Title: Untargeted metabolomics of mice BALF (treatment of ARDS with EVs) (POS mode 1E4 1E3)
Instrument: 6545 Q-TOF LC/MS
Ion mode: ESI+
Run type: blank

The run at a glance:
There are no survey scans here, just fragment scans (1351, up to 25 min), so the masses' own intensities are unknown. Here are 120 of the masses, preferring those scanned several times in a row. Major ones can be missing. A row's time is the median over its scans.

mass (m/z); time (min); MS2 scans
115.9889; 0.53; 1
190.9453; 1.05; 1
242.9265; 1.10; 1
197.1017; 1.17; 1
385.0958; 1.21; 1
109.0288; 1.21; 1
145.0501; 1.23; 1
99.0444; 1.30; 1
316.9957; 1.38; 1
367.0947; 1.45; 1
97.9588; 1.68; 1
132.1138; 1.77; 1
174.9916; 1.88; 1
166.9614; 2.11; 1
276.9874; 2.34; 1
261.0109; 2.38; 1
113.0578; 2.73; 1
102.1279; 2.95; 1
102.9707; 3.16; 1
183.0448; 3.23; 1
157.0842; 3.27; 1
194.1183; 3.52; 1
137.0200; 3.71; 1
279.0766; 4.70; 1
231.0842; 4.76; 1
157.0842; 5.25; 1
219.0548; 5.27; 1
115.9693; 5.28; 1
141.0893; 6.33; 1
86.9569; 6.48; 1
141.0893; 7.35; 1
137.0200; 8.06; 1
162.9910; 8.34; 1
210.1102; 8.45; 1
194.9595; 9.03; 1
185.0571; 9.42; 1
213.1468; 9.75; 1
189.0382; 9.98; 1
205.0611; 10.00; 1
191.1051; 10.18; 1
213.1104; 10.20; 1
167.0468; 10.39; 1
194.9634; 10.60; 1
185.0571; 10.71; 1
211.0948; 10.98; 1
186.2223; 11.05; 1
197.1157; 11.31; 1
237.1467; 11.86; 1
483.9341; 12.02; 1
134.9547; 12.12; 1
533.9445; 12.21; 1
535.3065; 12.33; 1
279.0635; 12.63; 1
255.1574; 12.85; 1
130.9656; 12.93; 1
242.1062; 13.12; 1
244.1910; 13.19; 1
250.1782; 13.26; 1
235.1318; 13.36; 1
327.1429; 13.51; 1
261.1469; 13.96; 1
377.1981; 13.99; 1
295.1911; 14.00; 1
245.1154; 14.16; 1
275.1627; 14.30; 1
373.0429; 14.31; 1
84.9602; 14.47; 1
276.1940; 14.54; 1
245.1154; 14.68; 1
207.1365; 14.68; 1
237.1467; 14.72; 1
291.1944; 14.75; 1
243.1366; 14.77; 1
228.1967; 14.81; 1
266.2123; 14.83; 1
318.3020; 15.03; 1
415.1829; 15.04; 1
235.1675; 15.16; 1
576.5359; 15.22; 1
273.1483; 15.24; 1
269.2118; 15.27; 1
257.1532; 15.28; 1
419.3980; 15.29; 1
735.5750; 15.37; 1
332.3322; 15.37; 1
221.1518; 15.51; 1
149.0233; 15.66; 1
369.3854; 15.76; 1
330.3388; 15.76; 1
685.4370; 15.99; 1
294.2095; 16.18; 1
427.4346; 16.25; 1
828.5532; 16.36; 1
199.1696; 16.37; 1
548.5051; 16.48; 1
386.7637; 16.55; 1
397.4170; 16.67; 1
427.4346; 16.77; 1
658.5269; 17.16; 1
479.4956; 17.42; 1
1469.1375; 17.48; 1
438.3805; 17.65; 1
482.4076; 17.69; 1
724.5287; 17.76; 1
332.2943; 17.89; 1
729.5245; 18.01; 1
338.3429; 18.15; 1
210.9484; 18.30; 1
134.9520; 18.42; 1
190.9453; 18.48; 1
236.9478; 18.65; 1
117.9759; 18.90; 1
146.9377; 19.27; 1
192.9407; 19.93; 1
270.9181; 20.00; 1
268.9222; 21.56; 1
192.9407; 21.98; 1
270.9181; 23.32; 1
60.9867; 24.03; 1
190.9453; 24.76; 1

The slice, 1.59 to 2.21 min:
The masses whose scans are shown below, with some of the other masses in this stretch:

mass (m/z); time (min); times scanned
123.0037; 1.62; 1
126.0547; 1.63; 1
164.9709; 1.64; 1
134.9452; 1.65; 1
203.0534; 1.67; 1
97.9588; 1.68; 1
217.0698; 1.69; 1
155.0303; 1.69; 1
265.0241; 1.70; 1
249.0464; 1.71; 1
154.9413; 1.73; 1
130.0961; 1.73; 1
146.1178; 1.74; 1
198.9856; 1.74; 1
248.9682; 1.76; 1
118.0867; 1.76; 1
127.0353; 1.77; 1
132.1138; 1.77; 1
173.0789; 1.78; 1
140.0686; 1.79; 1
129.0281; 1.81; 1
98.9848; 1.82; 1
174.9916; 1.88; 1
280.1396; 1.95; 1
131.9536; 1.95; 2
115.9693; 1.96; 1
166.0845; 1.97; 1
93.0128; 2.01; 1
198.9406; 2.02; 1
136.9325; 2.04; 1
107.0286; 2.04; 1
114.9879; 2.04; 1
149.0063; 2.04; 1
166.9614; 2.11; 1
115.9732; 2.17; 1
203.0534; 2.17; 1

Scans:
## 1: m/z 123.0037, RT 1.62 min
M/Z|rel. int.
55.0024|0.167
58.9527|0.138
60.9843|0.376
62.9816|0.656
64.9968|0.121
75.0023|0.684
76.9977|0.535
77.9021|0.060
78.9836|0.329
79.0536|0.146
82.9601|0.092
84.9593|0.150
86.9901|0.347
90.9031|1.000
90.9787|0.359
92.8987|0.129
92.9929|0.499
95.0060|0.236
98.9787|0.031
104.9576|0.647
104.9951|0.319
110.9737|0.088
Losses from the precursor: CH2O to 92.9929, CH2O2 to 76.9977, C2H4O2 to 62.9816.

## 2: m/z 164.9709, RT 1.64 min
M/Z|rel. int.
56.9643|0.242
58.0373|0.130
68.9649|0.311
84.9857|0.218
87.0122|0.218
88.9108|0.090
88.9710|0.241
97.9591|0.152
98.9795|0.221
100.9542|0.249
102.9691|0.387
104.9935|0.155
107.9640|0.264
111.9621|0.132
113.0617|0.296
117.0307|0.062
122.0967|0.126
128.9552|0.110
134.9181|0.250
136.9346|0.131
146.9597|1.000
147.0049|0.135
Losses from the precursor: H2O to 146.9597, CH2O2 + H2O to 100.9542.

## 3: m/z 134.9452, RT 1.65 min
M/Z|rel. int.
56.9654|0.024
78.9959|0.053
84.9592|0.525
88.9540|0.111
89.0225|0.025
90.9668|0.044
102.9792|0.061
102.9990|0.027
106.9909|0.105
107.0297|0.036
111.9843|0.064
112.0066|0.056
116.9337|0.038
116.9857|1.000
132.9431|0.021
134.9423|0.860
Likely inorganic or metal-containing ion. Estimated probability 0.80.

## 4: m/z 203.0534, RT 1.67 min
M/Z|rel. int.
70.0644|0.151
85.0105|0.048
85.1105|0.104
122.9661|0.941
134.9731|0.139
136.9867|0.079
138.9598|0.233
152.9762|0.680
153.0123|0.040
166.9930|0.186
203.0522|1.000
Likely inorganic or metal-containing ion. This scan alone may not settle the call. Estimated probability 0.76.

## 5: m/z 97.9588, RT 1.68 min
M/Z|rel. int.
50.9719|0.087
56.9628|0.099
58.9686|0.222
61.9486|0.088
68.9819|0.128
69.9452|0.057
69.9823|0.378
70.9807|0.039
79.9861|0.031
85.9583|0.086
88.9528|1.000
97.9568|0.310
Likely inorganic or metal-containing ion. Estimated probability 0.80.

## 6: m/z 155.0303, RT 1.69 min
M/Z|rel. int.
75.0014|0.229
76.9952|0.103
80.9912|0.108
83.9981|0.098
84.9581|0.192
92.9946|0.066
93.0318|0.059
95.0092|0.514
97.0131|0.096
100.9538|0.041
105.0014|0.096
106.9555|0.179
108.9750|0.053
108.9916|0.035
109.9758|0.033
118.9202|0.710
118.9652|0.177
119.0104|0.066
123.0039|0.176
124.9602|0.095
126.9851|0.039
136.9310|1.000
Losses from the precursor: CH4O to 123.0039, C2H4O2 to 95.0092.

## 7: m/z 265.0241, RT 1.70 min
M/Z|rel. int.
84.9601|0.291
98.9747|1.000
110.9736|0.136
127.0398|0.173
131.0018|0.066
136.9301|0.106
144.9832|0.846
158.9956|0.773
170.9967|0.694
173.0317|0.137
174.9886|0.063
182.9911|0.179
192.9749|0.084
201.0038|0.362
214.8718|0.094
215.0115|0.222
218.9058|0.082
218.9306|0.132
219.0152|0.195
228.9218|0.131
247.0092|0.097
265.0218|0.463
Reads as calcium adduct ion (CaC7H13O8+). This scan alone may not settle the call. Estimated probability 0.78.

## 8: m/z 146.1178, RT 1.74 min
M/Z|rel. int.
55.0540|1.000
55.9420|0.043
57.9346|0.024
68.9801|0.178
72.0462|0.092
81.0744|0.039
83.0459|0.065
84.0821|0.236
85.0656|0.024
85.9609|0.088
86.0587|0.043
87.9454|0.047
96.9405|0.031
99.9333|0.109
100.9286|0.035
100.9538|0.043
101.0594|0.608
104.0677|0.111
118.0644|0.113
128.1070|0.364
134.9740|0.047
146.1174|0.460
Ion formula C7H16NO2+; adduct and structure open. This scan alone may not settle the call. Estimated probability 0.95.
Peaks: m/z 55.0540 C4H7+ | m/z 84.0821 C5H10N+ | m/z 86.0587 C4H8NO+ | m/z 101.0594 C5H9O2+ | m/z 128.1070 C7H14NO+ | m/z 146.1174 C7H16NO2+ precursor

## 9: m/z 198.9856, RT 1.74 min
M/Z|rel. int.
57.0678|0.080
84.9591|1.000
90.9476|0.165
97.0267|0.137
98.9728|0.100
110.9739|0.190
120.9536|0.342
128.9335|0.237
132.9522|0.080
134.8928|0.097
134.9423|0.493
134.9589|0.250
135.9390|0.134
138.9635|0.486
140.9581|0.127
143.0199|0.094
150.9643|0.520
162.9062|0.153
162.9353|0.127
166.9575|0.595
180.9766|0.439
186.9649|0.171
Likely inorganic or metal-containing ion. Estimated probability 0.80.

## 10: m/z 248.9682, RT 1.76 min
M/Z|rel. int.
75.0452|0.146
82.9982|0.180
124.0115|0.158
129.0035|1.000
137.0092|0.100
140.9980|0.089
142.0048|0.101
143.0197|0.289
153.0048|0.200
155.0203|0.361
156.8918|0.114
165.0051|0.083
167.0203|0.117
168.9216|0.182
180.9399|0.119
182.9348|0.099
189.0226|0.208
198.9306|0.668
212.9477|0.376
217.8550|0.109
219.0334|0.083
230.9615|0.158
Losses from the precursor: 2 H2O to 212.9477.

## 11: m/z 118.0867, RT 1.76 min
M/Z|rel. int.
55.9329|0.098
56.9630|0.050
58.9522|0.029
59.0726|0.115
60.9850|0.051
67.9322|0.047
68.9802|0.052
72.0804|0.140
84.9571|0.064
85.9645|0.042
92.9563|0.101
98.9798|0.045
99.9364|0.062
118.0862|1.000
Ion formula C5H12NO2+; adduct and structure open.

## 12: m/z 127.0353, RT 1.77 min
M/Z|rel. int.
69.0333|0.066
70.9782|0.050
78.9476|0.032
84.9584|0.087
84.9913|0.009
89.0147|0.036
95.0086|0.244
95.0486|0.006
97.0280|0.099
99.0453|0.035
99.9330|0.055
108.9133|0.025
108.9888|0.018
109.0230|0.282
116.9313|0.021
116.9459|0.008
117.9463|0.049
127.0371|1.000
Losses from the precursor: CH4O to 95.0086.

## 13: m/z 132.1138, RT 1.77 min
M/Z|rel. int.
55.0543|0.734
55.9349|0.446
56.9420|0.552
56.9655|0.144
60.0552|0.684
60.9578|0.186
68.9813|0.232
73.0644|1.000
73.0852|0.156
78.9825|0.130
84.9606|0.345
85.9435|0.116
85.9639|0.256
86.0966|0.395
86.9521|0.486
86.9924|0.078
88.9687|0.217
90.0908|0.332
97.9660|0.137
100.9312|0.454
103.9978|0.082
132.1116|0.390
Likely formula C5H13N3O ([M+H]+, ion C5H14N3O+). Much of the strong signal is not assigned to this ion.

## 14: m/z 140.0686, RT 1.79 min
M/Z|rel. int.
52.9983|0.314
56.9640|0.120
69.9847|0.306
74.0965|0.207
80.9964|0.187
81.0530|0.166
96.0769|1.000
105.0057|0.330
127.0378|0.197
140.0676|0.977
Tentative composition C5H11NNaO2+. Estimated probability 0.66.
Peaks: m/z 52.9983 CH2NaO+ | m/z 80.9964 C2H2NaO2+ | m/z 96.0769 C4H11NNa+ | m/z 140.0676 C5H11NNaO2+ precursor
Possible structures for C5H11NO2 [M+Na]+ (probability): VALINE, CC(C)C(N)C(=O)O, p=0.18 | something else, p=0.82

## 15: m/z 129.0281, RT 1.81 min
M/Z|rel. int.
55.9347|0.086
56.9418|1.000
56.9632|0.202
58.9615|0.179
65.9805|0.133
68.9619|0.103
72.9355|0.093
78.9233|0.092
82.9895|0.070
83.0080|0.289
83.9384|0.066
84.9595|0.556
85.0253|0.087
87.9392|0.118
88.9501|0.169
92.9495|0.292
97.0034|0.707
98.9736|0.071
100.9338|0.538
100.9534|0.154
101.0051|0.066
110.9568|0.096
Likely inorganic or metal-containing ion. This scan alone may not settle the call. Estimated probability 0.78.

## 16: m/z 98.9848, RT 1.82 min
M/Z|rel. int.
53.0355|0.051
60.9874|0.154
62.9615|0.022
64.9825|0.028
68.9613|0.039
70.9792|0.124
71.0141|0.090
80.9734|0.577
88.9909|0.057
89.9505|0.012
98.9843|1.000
Likely inorganic or metal-containing ion. Estimated probability 0.80.

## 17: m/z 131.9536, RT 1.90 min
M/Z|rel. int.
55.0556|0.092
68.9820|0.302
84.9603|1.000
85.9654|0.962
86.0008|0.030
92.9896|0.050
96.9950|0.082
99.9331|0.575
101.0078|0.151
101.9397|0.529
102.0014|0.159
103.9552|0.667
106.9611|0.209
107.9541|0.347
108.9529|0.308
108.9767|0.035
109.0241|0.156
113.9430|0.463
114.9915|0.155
Likely inorganic or metal-containing ion. Estimated probability 0.80.

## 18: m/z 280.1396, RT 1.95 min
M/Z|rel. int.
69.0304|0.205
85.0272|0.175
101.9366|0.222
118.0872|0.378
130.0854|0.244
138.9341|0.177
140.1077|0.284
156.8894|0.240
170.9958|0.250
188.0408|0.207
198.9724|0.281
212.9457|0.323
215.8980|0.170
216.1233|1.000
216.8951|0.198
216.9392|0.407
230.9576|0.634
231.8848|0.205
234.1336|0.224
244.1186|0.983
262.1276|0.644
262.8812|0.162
Tentative composition C11H22NO7+. Much of the strong signal is not assigned to this ion.

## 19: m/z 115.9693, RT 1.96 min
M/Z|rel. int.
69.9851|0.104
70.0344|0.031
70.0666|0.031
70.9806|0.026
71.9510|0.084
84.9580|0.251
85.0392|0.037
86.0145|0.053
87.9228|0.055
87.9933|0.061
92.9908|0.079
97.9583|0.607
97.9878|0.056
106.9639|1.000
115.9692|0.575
Likely inorganic or metal-containing ion. Estimated probability 0.80.

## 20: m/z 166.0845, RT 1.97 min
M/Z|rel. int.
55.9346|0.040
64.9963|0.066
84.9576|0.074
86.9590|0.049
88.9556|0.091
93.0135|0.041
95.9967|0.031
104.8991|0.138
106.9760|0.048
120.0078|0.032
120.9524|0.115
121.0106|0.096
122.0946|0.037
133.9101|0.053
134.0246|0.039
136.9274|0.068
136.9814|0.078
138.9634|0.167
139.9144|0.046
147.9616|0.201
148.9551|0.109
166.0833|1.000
Tentative composition C7H13NNaO2+. This ion alone may not settle the call.

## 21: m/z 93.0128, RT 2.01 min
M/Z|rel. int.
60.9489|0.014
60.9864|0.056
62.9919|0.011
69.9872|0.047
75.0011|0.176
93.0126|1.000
Likely formula CH4N2OS ([M+H]+, ion CH5N2OS+). This scan alone may not settle the call. Estimated probability 0.73.
Possible structures for CH4N2OS [M+H]+ (probability): hydroxythiourea, NC(=S)NO, p=0.08 | diazenyl-methyl-oxidosulfanium, C[S+]([O-])N=N, p=0.05 | hydroxy (1E)-N-aminomethanimidothioate, NN=CSO, p=0.03 | something else, p=0.84

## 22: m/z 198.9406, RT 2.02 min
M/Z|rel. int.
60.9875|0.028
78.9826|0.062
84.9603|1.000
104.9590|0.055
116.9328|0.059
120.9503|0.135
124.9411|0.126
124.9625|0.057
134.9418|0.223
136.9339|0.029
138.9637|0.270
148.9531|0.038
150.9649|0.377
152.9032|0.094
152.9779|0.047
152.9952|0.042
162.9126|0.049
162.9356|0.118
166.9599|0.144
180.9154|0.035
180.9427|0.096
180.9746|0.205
Likely inorganic or metal-containing ion. Estimated probability 0.80.

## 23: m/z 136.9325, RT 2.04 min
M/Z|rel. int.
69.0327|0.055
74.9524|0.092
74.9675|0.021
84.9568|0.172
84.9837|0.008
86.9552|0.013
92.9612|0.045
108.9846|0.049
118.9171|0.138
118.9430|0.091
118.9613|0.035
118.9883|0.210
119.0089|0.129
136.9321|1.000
Likely inorganic or metal-containing ion. This scan alone may not settle the call. Estimated probability 0.76.

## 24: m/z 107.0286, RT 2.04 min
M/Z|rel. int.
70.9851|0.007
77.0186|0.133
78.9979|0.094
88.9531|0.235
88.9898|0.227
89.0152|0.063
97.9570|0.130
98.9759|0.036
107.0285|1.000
Losses from the precursor: C2H4 to 78.9979, CH2O to 77.0186.

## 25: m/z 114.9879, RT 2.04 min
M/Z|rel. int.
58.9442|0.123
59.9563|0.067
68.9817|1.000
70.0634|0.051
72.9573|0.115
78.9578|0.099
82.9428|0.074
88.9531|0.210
Likely inorganic or metal-containing ion. This scan alone may not settle the call. Estimated probability 0.67.

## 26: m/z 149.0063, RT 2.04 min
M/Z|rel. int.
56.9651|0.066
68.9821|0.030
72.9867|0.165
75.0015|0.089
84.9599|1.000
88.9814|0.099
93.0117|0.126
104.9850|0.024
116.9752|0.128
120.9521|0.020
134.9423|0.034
Likely inorganic or metal-containing ion. Estimated probability 0.80.

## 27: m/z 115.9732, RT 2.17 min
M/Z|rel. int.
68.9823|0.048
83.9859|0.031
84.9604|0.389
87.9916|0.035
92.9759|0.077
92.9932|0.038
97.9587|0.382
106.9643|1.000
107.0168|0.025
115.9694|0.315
Likely inorganic or metal-containing ion. Estimated probability 0.80.

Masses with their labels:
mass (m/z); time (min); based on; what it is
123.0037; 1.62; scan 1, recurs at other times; unknown (perhaps background, or a peak's tail)
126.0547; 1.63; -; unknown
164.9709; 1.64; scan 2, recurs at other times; unknown (perhaps background, or a peak's tail)
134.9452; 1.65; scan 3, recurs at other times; probably an inorganic or metal-containing ion (perhaps background, or a peak's tail)
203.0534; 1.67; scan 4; probably an inorganic or metal-containing ion
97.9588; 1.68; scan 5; probably an inorganic or metal-containing ion
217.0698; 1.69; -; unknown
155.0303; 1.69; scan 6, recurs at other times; unknown (perhaps background, or a peak's tail)
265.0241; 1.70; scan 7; probably a calcium adduct ion
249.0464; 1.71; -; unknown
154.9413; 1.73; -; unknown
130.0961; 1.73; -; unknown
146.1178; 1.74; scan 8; probably C7H16NO2+
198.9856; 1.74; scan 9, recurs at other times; probably an inorganic or metal-containing ion (perhaps background, or a peak's tail)
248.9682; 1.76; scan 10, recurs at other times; unknown (perhaps background, or a peak's tail)
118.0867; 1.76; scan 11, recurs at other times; probably C5H12NO2+ (perhaps background, or a peak's tail)
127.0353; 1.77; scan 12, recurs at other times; unknown (perhaps background, or a peak's tail)
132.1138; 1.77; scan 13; probably C5H13N3O [M+H]+ (the spectrum may be mixed)
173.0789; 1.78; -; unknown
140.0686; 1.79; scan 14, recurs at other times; tentatively C5H11NNaO2+ (perhaps background, or a peak's tail)
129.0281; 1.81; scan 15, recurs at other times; probably an inorganic or metal-containing ion (perhaps background, or a peak's tail)
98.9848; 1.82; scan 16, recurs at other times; probably an inorganic or metal-containing ion (perhaps background, or a peak's tail)
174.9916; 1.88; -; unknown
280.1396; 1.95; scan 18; tentatively C11H22NO7+ (the spectrum may be mixed)
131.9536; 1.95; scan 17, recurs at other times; probably an inorganic or metal-containing ion (perhaps background, or a peak's tail)
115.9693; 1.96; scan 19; probably an inorganic or metal-containing ion
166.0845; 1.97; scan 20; tentatively C7H13NNaO2+
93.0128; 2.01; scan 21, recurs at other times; probably CH4N2OS [M+H]+ (perhaps background, or a peak's tail)
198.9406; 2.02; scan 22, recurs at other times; probably an inorganic or metal-containing ion (perhaps background, or a peak's tail)
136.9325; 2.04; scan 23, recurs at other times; probably an inorganic or metal-containing ion (perhaps background, or a peak's tail)
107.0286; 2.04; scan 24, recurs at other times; unknown (perhaps background, or a peak's tail)
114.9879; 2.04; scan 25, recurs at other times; probably an inorganic or metal-containing ion (perhaps background, or a peak's tail)
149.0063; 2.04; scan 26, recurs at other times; probably an inorganic or metal-containing ion (perhaps background, or a peak's tail)
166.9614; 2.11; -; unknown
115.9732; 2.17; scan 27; probably an inorganic or metal-containing ion
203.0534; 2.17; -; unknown